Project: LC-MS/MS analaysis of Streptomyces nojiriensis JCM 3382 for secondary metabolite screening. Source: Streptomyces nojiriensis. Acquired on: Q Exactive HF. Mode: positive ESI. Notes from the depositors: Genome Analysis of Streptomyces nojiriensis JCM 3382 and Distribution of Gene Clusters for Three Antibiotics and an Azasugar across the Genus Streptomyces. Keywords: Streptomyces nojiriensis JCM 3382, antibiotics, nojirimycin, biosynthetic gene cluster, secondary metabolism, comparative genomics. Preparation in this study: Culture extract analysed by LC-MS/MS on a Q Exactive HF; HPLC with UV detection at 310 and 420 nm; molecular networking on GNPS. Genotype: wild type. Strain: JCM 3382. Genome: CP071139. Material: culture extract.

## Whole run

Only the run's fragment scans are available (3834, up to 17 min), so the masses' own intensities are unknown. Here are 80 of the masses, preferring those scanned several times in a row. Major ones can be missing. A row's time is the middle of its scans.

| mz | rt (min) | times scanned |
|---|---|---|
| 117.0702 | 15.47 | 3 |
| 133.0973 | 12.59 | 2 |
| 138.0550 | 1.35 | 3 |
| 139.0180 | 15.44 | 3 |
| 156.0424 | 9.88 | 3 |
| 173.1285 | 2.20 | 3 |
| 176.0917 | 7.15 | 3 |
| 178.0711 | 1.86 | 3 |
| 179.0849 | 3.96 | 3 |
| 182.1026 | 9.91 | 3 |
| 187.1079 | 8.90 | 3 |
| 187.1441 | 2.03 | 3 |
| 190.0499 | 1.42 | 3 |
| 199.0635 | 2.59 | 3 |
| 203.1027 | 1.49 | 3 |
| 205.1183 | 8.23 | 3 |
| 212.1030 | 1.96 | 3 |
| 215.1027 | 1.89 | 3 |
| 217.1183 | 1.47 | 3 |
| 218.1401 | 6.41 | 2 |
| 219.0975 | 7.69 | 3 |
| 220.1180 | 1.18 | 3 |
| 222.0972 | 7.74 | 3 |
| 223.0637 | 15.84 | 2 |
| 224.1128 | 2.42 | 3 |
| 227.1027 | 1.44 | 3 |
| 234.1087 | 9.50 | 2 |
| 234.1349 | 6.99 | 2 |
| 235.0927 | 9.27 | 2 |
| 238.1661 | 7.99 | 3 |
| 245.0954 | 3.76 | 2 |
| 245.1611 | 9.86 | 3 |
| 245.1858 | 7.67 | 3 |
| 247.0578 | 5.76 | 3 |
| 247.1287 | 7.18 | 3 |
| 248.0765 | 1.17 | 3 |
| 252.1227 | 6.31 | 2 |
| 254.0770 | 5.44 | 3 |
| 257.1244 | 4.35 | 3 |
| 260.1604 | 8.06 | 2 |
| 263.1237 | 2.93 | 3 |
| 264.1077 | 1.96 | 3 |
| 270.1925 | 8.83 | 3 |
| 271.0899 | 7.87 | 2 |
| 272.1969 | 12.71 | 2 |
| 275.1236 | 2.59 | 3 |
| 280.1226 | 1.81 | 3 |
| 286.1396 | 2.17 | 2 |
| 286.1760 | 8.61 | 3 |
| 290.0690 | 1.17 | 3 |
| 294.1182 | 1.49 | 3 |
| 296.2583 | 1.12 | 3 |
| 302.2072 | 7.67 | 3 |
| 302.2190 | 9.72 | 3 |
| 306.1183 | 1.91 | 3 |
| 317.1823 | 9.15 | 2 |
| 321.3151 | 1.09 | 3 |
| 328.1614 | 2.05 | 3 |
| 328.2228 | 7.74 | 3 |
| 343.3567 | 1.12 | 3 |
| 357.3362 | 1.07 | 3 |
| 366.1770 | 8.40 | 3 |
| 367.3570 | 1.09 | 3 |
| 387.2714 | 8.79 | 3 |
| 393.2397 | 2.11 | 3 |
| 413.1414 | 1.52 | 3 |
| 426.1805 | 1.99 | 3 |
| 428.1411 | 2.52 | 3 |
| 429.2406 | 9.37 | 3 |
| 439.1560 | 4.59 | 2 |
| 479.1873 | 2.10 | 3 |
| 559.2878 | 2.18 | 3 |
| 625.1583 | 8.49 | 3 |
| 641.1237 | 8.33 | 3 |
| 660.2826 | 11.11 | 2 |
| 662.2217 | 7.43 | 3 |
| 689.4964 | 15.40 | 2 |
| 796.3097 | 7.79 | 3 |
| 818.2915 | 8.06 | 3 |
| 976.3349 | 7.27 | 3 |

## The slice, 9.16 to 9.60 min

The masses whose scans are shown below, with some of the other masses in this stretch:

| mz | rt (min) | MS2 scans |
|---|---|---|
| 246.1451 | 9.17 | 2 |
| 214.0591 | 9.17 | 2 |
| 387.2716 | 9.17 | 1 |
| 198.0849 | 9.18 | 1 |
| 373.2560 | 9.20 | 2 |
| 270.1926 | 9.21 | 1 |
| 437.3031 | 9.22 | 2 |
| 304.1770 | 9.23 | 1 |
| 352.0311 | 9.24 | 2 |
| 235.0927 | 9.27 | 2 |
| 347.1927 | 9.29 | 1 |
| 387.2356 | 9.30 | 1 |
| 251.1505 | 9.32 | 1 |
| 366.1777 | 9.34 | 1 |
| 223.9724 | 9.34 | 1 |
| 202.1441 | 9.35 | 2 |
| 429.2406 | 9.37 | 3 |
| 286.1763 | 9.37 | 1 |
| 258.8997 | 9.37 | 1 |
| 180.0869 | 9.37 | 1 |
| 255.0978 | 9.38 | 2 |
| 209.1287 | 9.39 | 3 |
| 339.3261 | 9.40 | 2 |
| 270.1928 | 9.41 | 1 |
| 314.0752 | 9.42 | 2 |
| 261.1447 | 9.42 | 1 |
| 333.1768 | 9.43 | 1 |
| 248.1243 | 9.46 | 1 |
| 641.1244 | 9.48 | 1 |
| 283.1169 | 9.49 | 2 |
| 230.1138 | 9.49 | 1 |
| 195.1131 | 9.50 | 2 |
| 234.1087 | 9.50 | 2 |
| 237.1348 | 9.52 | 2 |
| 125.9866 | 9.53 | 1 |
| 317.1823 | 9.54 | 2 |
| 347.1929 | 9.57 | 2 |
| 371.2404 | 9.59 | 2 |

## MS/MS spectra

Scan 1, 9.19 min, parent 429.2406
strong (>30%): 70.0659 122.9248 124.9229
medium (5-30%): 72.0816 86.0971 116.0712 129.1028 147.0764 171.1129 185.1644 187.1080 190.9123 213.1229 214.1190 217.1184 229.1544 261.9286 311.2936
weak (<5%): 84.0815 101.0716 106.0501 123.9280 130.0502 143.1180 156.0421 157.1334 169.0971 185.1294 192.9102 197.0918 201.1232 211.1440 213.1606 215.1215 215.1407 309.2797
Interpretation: Small ions: 171.1129 C8H15N2O2+, 147.0764 C5H11N2O3+, 129.1028 C6H13N2O+, 116.0712 C5H10NO2+, 86.0971 C5H12N+.

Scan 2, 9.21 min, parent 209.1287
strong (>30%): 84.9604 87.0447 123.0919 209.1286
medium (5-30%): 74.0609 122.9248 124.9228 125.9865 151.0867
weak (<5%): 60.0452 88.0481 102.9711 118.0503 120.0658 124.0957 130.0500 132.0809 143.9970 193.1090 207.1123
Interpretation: Ion formula probably C11H17N2O2+. This spectrum alone may not be enough to confirm it. Estimated probability 0.77.
Fragment ions: 74.0609 = C3H8NO+ | 87.0447 = C4H7O2+ | 123.0919 = C7H11N2+ loss of C4H6O2 | 151.0867 = C8H11N2O+ loss of C3H6O | 209.1286 = C11H17N2O2+ precursor

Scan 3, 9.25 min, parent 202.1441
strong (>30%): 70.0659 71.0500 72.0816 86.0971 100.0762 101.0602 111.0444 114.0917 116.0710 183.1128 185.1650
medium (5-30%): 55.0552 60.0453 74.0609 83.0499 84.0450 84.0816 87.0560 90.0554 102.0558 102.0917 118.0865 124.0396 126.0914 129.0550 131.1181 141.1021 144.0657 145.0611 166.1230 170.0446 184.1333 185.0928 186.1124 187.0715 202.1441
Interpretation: Likely formula C10H19NO3 ([M+H]+, ion C10H20NO3+). Estimated probability 0.88.
Fragment ions: 55.0552 = C4H7+ | 60.0453 = C2H6NO+ | 70.0659 = C4H8N+ | 71.0500 = C4H7O+ | 72.0816 = C4H10N+ | 74.0609 = C3H8NO+ | 83.0499 = C5H7O+ | 84.0450 = C4H6NO+ | 84.0816 = C5H10N+ | 86.0971 = C5H12N+ | 90.0554 = C3H8NO2+ | 100.0762 = C5H10NO+ | 101.0602 = C5H9O2+ | 102.0558 = C4H8NO2+ | 102.0917 = C5H12NO+ | 111.0444 = C6H7O2+ | 114.0917 = C6H12NO+ loss of C4H8O2 | 116.0710 = C5H10NO2+ loss of C5H10O | 118.0865 = C5H12NO2+ loss of C5H8O | 126.0914 = C7H12NO+ loss of C3H8O2 | 129.0550 = C6H9O3+ loss of C4H11N | 144.0657 = C6H10NO3+ loss of C4H10 | 166.1230 = C10H16NO+ loss of 2 H2O | 184.1333 = C10H18NO2+ loss of H2O | 186.1124 = C9H16NO3+ loss of CH4 | 202.1441 = C10H20NO3+ precursor

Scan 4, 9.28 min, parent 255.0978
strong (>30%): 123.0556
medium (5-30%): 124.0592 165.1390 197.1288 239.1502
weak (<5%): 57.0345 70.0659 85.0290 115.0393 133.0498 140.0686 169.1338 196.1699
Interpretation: [M]+ of C11H15N2O5, probably Nicotinamide riboside, NC(=O)c1ccc[n+](C2OC(CO)C(O)C2O)c1. Estimated probability 0.84. Class: Organooxygen compounds.
Candidates for C11H15N2O5 [M]+, with the chance of each: Nicotinamide riboside, NC(=O)c1ccc[n+](C2OC(CO)C(O)C2O)c1: 0.84 | NC(=O)c1ccc[n+](C2(CO)OCC(O)C2O)c1: 0.10 | not listed: 0.06
Fragment ions: 123.0556 = C6H7N2O+ | 133.0498 = C5H9O4+

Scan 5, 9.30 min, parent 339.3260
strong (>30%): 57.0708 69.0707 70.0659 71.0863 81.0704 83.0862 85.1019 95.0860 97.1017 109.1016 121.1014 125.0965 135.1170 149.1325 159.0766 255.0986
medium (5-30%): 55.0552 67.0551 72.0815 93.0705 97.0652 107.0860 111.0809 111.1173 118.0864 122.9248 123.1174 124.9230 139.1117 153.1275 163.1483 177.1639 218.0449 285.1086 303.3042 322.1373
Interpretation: Small ions: 153.1275 C10H17O+, 139.1117 C9H15O+, 135.1170 C10H15+, 125.0965 C8H13O+, 123.1174 C9H15+, 121.1014 C9H13+, 118.0864 C5H12NO2+, 111.1173 C8H15+, 111.0809 C7H11O+, 109.1016 C8H13+, 107.0860 C8H11+, 97.1017 C7H13+, 97.0652 C6H9O+, 95.0860 C7H11+, 93.0705 C7H9+, 83.0862 C6H11+, 81.0704 C6H9+.

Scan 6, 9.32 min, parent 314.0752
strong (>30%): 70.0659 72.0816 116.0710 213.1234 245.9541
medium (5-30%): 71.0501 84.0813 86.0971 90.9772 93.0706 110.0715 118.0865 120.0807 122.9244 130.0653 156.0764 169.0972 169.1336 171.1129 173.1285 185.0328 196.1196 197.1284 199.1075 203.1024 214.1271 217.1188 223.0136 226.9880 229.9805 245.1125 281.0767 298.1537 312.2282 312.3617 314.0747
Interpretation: Likely formula C10H17N3O6 ([M+K]+, ion C10H17KN3O6+). Another ion of the same compound would help confirm this. Estimated probability 0.76.
Fragment ions: 70.0659 = C4H8N+ | 71.0501 = C4H7O+ | 72.0816 = C4H10N+ | 84.0813 = C5H10N+ | 86.0971 = C5H12N+ | 93.0706 = C7H9+ | 110.0715 = C5H8N3+ | 116.0710 = C5H10NO2+ | 118.0865 = C5H12NO2+ | 120.0807 = C8H10N+ | 130.0653 = C9H8N+ | 156.0764 = C6H10N3O2+ | 169.0972 = C8H13N2O2+ | 171.1129 = C8H15N2O2+ | 173.1285 = C8H17N2O2+ | 185.0328 = C5H10KN2O3+ | 199.1075 = C9H15N2O3+ | 203.1024 = C8H15N2O4+ | 217.1188 = C9H17N2O4+ loss of CKNO2 | 314.0747 = C10H17KN3O6+ precursor

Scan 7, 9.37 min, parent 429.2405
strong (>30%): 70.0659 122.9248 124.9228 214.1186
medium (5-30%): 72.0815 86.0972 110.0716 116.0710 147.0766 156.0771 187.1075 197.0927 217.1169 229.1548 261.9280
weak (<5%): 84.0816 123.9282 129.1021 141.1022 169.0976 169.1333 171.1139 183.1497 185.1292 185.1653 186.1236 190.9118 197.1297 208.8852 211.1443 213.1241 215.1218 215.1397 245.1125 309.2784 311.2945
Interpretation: Small ions: 156.0771 C6H10N3O2+, 147.0766 C5H11N2O3+, 116.0710 C5H10NO2+, 110.0716 C5H8N3+. Often a marker: 110.0716 (histidine immonium); isomers are possible.

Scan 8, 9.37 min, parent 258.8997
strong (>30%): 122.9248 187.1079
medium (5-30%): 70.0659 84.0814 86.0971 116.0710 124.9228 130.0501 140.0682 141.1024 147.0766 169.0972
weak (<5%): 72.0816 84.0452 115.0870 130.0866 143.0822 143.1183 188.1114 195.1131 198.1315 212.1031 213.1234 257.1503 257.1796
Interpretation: Unknown.

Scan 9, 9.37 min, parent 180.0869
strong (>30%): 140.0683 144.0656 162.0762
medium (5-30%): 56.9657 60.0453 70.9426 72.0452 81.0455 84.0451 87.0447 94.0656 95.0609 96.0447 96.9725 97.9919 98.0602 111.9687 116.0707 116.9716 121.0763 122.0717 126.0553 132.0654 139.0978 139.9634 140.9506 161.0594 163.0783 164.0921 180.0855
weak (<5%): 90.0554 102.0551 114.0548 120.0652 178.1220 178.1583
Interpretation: Likely formula C6H13NO5 ([M+H]+, ion C6H14NO5+). Estimated probability 0.95.
Candidates for C6H13NO5 [M+H]+, with the chance of each: Nojirimycin, OCC1NC(O)C(O)C(O)C1O: 0.10 | Glucosamine, NC1C(O)OC(CO)C(O)C1O: 0.05 | not listed: 0.85
Fragment ions: 60.0453 = C2H6NO+ | 72.0452 = C3H6NO+ | 84.0451 = C4H6NO+ | 87.0447 = C4H7O2+ loss of C2H7NO3 | 90.0554 = C3H8NO2+ loss of C3H6O3 | 96.0447 = C5H6NO+ | 98.0602 = C5H8NO+ | 102.0551 = C4H8NO2+ loss of C2H6O3 | 114.0548 = C5H8NO2+ | 116.0707 = C5H10NO2+ loss of CH2O2 + H2O | 120.0652 = C4H10NO3+ loss of C2H4O2 | 126.0553 = C6H8NO2+ loss of 3 H2O | 132.0654 = C5H10NO3+ loss of CH4O2 | 144.0656 = C6H10NO3+ loss of 2 H2O | 162.0762 = C6H12NO4+ loss of H2O | 180.0855 = C6H14NO5+ precursor

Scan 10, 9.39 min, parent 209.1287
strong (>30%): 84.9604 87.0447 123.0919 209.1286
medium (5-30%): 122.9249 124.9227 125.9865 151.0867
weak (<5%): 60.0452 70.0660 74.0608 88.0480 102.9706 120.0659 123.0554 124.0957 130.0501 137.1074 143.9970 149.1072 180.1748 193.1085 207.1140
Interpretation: Ion formula probably C11H17N2O2+. This spectrum alone may not be enough to confirm it. Estimated probability 0.72.
Fragment ions: 60.0452 = C2H6NO+ | 74.0608 = C3H8NO+ | 87.0447 = C4H7O2+ | 123.0919 = C7H11N2+ loss of C4H6O2 | 151.0867 = C8H11N2O+ loss of C3H6O | 209.1286 = C11H17N2O2+ precursor

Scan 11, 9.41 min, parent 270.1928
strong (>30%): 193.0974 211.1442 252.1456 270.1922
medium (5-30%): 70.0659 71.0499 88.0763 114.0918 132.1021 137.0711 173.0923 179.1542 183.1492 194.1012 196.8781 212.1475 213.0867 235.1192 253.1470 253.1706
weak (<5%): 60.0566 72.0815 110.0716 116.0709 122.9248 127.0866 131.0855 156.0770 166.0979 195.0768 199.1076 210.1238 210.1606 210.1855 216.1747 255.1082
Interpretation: Ion formula probably C12H24N5O2+. This scan alone may not settle the call. Estimated probability 0.51.
Candidates for C12H23N5O2 [M+H]+, with the chance of each: cyclo(L-Leu-Arg), CC(C)CC1NC(=O)C(CCCNC(=N)N)NC1=O: 0.16 | CCC(C)C1NC(=O)C(CCCNC(=N)N)NC1=O (in silico): 0.04 | not listed: 0.80
Fragment ions: 70.0659 = C4H8N+ | 71.0499 = C4H7O+ | 88.0763 = C4H10NO+ | 110.0716 = C5H8N3+ | 114.0918 = C6H12NO+ | 116.0709 = C5H10NO2+ | 132.1021 = C6H14NO2+ | 137.0711 = C7H9N2O+ | 156.0770 = C6H10N3O2+ | 166.0979 = C8H12N3O+ | 179.1542 = C11H19N2+ loss of CH5N3O2 | 183.1492 = C10H19N2O+ loss of C2H5N3O | 211.1442 = C11H19N2O2+ loss of CH5N3 | 270.1922 = C12H24N5O2+ precursor

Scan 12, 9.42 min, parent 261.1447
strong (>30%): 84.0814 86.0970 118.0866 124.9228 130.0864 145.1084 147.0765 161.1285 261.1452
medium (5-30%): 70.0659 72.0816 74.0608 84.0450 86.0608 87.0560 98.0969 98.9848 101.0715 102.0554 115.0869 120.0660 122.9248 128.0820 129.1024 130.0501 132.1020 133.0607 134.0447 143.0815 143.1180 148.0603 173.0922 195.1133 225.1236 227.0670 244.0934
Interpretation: Precursor loses 2 H2O to 225.1236, C5H7NO3 to 132.1020, C5H8O4 to 129.1024, C6H10O4 to 115.0869. Small ions: 173.0922 C7H13N2O3+, 161.1285 C7H17N2O2+, 147.0765 C5H11N2O3+, 145.1084 C5H13N4O+, 143.1180 C7H15N2O+, 143.0815 C6H11N2O2+, 132.1020 C6H14NO2+, 130.0864 C6H12NO2+, 130.0501 C5H8NO3+, 129.1024 C6H13N2O+, 128.0820 C5H10N3O+, 120.0660 C4H10NO3+, 118.0866 C5H12NO2+, 115.0869 C5H11N2O+, 102.0554 C4H8NO2+, 101.0715 C4H9N2O+, 98.0969 C6H12N+, 87.0560 C3H7N2O+, 86.0970 C5H12N+, 84.0814 C5H10N+, 84.0450 C4H6NO+. Often a marker: 86.0970 (leucine or isoleucine immonium), 84.0814 (lysine or pipecolate immonium), 84.0450 (glutamate or glutamine fragment); isomers are possible.

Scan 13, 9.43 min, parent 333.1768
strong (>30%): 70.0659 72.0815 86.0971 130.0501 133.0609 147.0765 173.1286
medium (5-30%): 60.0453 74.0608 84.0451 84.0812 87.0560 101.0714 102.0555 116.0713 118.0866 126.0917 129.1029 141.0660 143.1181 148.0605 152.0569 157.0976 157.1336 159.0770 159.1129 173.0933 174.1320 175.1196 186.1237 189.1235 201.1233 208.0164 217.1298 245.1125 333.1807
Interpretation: Ion formula probably C13H25N4O6+. This spectrum alone may not be enough to confirm it. Estimated probability 0.64.
Fragment ions: 60.0453 = C2H6NO+ | 70.0659 = C4H8N+ | 72.0815 = C4H10N+ | 74.0608 = C3H8NO+ | 84.0451 = C4H6NO+ | 84.0812 = C5H10N+ | 86.0971 = C5H12N+ | 87.0560 = C3H7N2O+ | 101.0714 = C4H9N2O+ | 102.0555 = C4H8NO2+ | 116.0713 = C5H10NO2+ | 118.0866 = C5H12NO2+ | 126.0917 = C7H12NO+ | 129.1029 = C6H13N2O+ | 130.0501 = C5H8NO3+ | 133.0609 = C4H9N2O3+ | 141.0660 = C6H9N2O2+ | 143.1181 = C7H15N2O+ | 147.0765 = C5H11N2O3+ | 148.0605 = C5H10NO4+ | 157.0976 = C7H13N2O2+ | 157.1336 = C8H17N2O+ | 159.0770 = C6H11N2O3+ | 159.1129 = C7H15N2O2+ | 173.0933 = C7H13N2O3+ | 173.1286 = C8H17N2O2+ | 175.1196 = C6H15N4O2+ | 186.1237 = C8H16N3O2+ | 189.1235 = C8H17N2O3+ | 201.1233 = C9H17N2O3+ | 217.1298 = C8H17N4O3+ | 333.1807 = C13H25N4O6+ precursor

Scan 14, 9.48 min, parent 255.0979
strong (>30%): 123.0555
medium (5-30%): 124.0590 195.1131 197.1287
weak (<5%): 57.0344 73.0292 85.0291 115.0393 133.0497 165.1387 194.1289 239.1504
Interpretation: [M]+ of C11H15N2O5, probably Nicotinamide riboside, NC(=O)c1ccc[n+](C2OC(CO)C(O)C2O)c1. Estimated probability 0.84. Class: Organooxygen compounds.
Candidates for C11H15N2O5 [M]+, with the chance of each: Nicotinamide riboside, NC(=O)c1ccc[n+](C2OC(CO)C(O)C2O)c1: 0.84 | NC(=O)c1ccc[n+](C2(CO)OCC(O)C2O)c1: 0.10 | not listed: 0.06
Fragment ions: 123.0555 = C6H7N2O+ | 133.0497 = C5H9O4+

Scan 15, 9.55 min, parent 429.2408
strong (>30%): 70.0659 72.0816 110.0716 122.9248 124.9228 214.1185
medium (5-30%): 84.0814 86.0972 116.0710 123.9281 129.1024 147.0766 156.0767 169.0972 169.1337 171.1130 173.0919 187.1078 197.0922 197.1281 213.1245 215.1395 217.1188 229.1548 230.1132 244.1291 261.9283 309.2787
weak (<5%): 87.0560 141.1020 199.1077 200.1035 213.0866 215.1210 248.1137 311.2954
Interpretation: Small ions: 171.1130 C8H15N2O2+, 169.1337 C9H17N2O+, 169.0972 C8H13N2O2+, 156.0767 C6H10N3O2+, 147.0766 C5H11N2O3+, 129.1024 C6H13N2O+, 116.0710 C5H10NO2+, 110.0716 C5H8N3+, 84.0814 C5H10N+. Often a marker: 110.0716 (histidine immonium); isomers are possible.

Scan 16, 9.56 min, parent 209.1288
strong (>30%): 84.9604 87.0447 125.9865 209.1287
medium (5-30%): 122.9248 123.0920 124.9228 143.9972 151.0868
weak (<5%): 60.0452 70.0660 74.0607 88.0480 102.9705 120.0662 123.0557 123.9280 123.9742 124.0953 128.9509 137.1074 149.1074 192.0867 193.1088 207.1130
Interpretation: Ion formula probably C11H17N2O2+. This spectrum alone may not be enough to confirm it.

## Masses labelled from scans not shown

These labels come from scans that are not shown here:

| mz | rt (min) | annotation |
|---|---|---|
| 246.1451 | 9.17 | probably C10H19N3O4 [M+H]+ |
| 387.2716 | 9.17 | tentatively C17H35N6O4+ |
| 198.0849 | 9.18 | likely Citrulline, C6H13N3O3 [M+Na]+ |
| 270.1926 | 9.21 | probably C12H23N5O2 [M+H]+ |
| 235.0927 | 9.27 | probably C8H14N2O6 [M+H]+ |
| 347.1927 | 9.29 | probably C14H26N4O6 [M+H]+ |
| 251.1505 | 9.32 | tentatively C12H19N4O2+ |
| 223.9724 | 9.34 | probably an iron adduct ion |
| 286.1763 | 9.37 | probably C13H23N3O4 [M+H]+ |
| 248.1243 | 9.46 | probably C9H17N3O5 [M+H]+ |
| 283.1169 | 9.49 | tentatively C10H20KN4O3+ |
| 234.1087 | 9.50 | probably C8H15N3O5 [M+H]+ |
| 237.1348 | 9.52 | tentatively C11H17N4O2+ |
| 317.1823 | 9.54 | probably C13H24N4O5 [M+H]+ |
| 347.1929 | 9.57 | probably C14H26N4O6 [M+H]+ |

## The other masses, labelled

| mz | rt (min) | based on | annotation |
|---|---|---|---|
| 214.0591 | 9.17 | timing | probably [M+K]+ of the molecule that gives 198.0849 (likely Citrulline) |
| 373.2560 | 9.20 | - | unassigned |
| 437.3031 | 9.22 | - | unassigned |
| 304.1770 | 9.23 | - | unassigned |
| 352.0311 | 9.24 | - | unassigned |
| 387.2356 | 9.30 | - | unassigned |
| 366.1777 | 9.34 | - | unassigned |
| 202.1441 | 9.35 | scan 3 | probably C10H19NO3 [M+H]+ |
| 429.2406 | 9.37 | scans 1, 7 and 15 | unassigned |
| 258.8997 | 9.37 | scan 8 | unassigned |
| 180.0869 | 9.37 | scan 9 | probably C6H13NO5 [M+H]+ |
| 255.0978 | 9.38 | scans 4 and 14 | likely Nicotinamide riboside, C11H15N2O5 [M]+ |
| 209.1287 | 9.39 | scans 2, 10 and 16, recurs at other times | tentatively C11H17N2O2+ (perhaps background, or a peak's tail) |
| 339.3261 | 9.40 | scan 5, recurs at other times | unassigned (perhaps background, or a peak's tail) |
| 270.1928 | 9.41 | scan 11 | tentatively C12H24N5O2+ |
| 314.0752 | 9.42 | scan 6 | probably C10H17N3O6 [M+K]+ |
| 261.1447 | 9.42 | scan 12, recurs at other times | unassigned (perhaps background, or a peak's tail) |
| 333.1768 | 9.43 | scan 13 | tentatively C13H25N4O6+ |
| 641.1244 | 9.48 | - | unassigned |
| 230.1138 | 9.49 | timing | probably [M+H-H2O]+ of the molecule that gives 248.1243 (C9H17N3O5) |
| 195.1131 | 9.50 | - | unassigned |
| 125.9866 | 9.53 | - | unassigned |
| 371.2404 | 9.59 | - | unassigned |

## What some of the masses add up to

- At 9.18 min, 2 masses probably come from one molecule, likely Citrulline (C6H13N3O3): 198.0849 [M+Na]+ and 214.0591 [M+K]+.
- At 9.46 min, 2 masses probably come from one molecule, C9H17N3O5: 248.1243 [M+H]+ and 230.1138 [M+H-H2O]+.